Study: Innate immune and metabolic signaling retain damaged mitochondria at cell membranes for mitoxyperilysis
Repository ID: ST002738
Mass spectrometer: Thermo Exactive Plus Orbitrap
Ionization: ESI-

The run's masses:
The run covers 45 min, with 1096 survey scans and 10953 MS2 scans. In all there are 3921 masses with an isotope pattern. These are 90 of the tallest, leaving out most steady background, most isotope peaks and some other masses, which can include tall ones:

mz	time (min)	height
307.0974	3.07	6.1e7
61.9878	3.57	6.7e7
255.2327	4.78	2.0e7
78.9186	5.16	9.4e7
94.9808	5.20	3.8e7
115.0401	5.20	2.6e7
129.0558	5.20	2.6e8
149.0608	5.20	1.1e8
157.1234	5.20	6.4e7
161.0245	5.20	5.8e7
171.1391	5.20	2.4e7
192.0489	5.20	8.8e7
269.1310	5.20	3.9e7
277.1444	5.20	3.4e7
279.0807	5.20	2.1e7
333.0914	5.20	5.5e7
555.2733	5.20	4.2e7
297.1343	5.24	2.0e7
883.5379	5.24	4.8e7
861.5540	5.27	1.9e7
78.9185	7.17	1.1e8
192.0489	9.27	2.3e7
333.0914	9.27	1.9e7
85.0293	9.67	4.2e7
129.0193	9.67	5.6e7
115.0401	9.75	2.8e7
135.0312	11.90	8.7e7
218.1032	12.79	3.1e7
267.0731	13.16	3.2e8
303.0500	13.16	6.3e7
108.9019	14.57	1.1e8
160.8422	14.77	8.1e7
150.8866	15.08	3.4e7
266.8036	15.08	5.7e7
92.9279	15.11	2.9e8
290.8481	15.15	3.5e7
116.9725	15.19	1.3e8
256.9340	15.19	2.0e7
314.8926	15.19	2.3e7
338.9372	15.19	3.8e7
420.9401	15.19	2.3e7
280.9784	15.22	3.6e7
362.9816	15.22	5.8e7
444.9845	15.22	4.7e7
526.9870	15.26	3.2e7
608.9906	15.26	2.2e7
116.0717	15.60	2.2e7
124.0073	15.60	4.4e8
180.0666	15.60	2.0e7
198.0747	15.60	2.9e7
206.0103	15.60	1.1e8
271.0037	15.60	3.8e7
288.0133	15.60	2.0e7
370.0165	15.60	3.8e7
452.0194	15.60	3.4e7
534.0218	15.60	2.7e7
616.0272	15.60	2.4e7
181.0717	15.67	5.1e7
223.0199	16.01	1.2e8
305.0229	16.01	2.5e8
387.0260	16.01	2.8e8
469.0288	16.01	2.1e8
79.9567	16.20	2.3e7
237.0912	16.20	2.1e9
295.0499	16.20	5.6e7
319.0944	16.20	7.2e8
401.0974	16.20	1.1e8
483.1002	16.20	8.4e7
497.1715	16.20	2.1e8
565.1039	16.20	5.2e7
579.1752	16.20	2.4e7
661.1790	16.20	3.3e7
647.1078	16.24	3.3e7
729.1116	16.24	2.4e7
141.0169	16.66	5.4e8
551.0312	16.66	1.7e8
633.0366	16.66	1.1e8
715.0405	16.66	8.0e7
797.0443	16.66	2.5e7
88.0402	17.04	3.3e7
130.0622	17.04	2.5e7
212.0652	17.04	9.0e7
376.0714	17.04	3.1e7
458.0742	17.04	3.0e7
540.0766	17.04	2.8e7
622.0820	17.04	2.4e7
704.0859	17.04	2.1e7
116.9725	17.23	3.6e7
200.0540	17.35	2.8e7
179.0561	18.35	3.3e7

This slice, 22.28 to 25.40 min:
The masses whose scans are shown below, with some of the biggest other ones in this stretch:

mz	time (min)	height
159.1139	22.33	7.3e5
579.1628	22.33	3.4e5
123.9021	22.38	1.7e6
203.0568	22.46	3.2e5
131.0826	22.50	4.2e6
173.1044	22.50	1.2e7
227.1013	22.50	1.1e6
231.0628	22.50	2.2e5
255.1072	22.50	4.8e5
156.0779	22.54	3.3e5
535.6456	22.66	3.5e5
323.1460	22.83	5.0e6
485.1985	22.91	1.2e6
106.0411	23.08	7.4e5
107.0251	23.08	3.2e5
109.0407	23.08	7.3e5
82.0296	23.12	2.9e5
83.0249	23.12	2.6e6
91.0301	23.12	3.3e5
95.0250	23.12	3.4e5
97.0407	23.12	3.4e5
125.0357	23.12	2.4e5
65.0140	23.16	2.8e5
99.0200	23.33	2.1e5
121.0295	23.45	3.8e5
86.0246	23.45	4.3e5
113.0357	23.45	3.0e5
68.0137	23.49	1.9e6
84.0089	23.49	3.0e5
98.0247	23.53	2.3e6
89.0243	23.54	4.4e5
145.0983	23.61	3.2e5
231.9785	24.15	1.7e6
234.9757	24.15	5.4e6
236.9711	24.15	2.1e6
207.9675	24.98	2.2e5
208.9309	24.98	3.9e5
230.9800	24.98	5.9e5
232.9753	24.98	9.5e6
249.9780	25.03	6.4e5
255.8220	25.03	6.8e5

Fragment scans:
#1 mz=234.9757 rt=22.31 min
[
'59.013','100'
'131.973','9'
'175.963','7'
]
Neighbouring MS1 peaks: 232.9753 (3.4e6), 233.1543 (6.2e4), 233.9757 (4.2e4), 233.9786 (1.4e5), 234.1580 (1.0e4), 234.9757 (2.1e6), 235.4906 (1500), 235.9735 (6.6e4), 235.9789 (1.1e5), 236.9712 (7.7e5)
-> By mass alone: 59.013 C2H3O2-. Tentative formulas, best first: C6H4ClN2O6- 0.36. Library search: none.

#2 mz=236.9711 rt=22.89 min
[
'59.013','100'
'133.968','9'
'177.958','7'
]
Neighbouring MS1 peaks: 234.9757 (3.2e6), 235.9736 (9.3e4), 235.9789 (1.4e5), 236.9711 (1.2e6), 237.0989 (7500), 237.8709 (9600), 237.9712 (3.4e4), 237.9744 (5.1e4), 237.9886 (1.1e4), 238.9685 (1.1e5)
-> By mass alone: 59.013 C2H3O2-. Tentative formulas, best first: C6H5O8S- 0.74. The first would be C6H6O8S as [M-H]-. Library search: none.

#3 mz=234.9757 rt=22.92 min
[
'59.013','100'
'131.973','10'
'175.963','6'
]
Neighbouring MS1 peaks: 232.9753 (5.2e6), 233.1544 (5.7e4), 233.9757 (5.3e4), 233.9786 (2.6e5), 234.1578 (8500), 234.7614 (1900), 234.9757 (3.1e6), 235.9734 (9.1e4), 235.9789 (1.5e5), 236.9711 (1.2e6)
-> By mass alone: 59.013 C2H3O2-. Tentative formulas, best first: C6H4ClN2O6- 0.18. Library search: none.

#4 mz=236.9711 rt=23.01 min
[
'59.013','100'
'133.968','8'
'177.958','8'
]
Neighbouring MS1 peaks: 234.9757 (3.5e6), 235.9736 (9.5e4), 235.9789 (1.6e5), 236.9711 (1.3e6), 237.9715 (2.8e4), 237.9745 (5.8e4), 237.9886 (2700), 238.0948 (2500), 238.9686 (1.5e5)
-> By mass alone: 59.013 C2H3O2-. Tentative formulas, best first: C6H5O8S- 0.81. The first would be C6H6O8S as [M-H]-. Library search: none.

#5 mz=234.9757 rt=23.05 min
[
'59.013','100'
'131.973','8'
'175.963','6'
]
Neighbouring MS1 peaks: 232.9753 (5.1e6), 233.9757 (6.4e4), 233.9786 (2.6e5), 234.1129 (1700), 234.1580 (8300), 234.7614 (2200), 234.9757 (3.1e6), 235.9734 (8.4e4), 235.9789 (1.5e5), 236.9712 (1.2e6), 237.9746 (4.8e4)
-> By mass alone: 59.013 C2H3O2-. Tentative formulas, best first: C6H4ClN2O6- 0.36. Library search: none.

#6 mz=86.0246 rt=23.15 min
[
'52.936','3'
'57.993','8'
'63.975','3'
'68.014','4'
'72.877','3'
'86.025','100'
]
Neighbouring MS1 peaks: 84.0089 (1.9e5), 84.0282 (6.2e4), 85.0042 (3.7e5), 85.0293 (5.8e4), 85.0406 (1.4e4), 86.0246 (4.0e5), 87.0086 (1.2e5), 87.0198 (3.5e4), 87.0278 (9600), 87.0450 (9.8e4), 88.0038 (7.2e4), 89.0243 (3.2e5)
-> Likely formula C3H5NO2 ([M-H]-, ion C3H4NO2-). (p = 0.89).
Chance of each structure for C3H5NO2 [M-H]-:
- 0.12 4,5-dihydro-1,2-oxazol-3-ol, OC1=NOCC1
- 0.03 2-amino-3-methylideneoxiran-2-ol, C=C1OC1(N)O
- 0.85 other
Peak formulas, by exact mass:
- 57.993: CNO2- (C2H4 lost)
- 68.014: C3H2NO- (H2O lost)
- 86.025: C3H4NO2- precursor

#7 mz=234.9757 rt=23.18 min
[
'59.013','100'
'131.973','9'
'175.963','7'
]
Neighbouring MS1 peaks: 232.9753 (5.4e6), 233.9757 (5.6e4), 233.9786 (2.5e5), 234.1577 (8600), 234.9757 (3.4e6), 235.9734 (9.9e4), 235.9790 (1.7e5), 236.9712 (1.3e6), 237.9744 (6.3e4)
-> By mass alone: 59.013 C2H3O2-. Tentative formulas, best first: C6H4ClN2O6- 0.36. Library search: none.

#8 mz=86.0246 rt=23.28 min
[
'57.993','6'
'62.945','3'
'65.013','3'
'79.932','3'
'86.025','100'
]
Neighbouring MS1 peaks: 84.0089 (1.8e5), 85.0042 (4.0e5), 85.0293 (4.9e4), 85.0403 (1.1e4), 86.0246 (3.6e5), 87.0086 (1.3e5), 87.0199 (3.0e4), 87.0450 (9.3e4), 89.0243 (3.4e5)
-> Likely formula C3H5NO2 ([M-H]-, ion C3H4NO2-).

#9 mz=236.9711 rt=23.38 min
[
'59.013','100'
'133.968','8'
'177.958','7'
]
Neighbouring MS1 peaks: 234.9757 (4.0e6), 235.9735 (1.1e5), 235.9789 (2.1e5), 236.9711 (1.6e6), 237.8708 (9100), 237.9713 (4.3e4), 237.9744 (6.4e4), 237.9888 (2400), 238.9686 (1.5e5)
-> By mass alone: 59.013 C2H3O2-. Tentative formulas, best first: C6H5O8S- 0.74. The first would be C6H6O8S as [M-H]-. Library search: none.

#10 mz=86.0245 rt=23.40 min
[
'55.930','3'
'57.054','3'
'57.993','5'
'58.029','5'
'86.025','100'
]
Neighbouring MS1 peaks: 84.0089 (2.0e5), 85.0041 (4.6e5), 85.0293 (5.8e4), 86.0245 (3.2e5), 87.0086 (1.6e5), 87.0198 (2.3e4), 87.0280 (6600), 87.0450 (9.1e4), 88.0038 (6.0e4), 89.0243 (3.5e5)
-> Likely formula C3H5NO2 ([M-H]-, ion C3H4NO2-). (p = 0.77).
Chance of each structure for C3H5NO2 [M-H]-:
- 0.34 Dehydroalanine, C=C(N)C(=O)O
- 0.04 4,5-dihydro-1,2-oxazol-3-ol, OC1=NOCC1
- 0.62 other
Peak formulas, by exact mass:
- 57.993: CNO2- (C2H4 lost)
- 58.029: C2H4NO- (CO lost)
- 86.025: C3H4NO2- precursor

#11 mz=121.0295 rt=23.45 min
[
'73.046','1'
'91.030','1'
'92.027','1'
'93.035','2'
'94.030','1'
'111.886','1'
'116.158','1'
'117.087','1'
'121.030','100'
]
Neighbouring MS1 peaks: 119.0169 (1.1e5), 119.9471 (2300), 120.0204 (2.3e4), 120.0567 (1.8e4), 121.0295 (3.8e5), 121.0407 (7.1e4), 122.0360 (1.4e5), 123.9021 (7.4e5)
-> Tentatively 3-Hydroxybenzaldehyde, O=Cc1cccc(O)c1 or a related isomer (C7H6O2, [M-H]-).

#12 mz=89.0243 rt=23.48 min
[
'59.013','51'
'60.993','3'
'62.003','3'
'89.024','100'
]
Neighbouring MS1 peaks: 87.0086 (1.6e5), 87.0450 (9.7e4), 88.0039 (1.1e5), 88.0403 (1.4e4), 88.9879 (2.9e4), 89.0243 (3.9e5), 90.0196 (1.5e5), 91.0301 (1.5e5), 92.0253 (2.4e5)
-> Likely formula C3H6O3 ([M-H]-, ion C3H5O3-). (p = 0.89).
Chance of each structure for C3H6O3 [M-H]-:
- 0.16 3-hydroxypropionic acid, O=C(O)CCO
- 0.06 Methoxyacetic acid, COCC(=O)O
- 0.05 oxetane-2,2-diol, OC1(O)CCO1
- 0.05 2-(hydroxymethyl)oxiran-2-ol, OCC1(O)CO1
- 0.05 3-(hydroxymethyl)oxiran-2-ol, OCC1OC1O
- 0.63 other
Peak formulas, by exact mass:
- 59.013: C2H3O2- (CH2O lost)
- 60.993: CHO3- (C2H4 lost)
- 89.024: C3H5O3- precursor

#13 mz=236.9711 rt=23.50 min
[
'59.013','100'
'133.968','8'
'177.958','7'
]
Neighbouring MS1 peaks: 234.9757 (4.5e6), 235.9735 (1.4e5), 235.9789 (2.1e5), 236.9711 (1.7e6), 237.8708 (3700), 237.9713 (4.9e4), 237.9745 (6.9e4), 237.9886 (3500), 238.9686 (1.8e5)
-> By mass alone: 59.013 C2H3O2-. Tentative formulas, best first: C6H5O8S- 0.84. The first would be C6H6O8S as [M-H]-. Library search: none.

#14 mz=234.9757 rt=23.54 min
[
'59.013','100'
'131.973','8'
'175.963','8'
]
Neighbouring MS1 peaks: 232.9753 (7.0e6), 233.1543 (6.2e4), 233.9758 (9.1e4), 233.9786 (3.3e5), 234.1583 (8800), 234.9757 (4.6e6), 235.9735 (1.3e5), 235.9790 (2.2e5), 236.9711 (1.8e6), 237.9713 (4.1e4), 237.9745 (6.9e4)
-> By mass alone: 59.013 C2H3O2-. Tentative formulas, best first: C6H4ClN2O6- 0.26. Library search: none.

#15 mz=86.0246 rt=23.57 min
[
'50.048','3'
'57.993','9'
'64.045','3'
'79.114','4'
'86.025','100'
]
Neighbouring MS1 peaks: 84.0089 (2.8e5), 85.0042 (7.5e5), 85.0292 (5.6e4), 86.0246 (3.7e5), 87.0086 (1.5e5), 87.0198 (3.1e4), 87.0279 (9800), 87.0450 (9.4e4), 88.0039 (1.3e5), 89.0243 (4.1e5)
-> Likely formula C3H5NO2 ([M-H]-, ion C3H4NO2-).

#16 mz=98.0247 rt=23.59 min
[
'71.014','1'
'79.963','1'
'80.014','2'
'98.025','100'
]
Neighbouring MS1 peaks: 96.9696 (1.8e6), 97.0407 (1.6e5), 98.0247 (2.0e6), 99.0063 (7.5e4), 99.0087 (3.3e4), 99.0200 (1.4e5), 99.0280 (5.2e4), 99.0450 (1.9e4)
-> Composition C4H4NO2-; not identified further. (p = 0.99).
Peak formulas, by exact mass:
- 71.014: C3H3O2- (HCN lost)
- 80.014: C4H2NO- (H2O lost)
- 98.025: C4H4NO2- precursor

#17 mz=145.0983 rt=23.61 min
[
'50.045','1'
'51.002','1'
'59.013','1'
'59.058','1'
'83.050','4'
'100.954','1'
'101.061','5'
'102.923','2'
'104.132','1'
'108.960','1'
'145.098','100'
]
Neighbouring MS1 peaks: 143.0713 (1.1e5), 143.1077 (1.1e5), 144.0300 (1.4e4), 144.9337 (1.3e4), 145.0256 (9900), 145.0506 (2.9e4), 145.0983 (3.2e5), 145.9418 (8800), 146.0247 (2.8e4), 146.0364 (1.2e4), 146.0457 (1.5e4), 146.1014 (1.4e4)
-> Composition C6H13N2O2-; not identified further. A better scan would help confirm this. (p = 0.98).
Peak formulas, by exact mass:
- 59.013: C2H3O2- (C4H10N2 lost)
- 83.050: C5H7O- (CH6N2O lost)
- 101.061: C5H9O2- (CH4N2 lost)
- 145.098: C6H13N2O2- precursor

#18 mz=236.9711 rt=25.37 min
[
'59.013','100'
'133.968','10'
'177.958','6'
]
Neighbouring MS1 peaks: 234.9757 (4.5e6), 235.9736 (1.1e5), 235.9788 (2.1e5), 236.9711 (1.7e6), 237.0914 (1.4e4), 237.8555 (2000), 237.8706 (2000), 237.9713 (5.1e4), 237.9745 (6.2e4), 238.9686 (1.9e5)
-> By mass alone: 59.013 C2H3O2-. Tentative formulas, best first: C6H5O8S- 0.71. The first would be C6H6O8S as [M-H]-. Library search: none.

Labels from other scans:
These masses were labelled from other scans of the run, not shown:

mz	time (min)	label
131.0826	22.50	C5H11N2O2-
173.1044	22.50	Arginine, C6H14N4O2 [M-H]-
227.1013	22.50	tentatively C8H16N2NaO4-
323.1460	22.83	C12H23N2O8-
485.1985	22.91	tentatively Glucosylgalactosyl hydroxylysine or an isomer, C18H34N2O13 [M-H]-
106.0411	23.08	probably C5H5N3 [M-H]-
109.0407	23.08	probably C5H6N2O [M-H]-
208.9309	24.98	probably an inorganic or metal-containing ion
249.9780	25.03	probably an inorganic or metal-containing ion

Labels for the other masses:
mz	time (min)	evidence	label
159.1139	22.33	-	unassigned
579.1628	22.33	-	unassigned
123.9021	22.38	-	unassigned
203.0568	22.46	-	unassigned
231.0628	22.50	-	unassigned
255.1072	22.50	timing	probably [M-H+CH3COONa]- of the molecule that gives 173.1044 (Arginine)
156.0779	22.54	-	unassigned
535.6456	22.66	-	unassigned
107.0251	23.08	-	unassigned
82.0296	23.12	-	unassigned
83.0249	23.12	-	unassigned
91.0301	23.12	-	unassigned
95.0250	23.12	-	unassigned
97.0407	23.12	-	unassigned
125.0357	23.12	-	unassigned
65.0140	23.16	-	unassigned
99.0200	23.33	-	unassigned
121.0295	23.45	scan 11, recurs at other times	tentatively 3-Hydroxybenzaldehyde or an isomer, C7H6O2 [M-H]- (perhaps background, or a peak's tail)
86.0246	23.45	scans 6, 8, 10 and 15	probably C3H5NO2 [M-H]-
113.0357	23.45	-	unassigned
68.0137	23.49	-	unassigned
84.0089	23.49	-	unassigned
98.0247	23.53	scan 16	C4H4NO2-
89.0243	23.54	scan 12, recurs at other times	probably C3H6O3 [M-H]- (perhaps background, or a peak's tail)
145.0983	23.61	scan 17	probably C6H13N2O2-
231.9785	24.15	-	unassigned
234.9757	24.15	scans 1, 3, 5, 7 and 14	unassigned
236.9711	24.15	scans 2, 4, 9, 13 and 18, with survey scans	probably an isotope peak of 234.9757
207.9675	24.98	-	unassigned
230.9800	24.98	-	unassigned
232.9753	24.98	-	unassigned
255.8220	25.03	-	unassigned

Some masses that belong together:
- At 22.50 min, 2 masses probably come from one molecule, Arginine (C6H14N4O2): 173.1044 [M-H]- and 255.1072 [M-H+CH3COONa]-.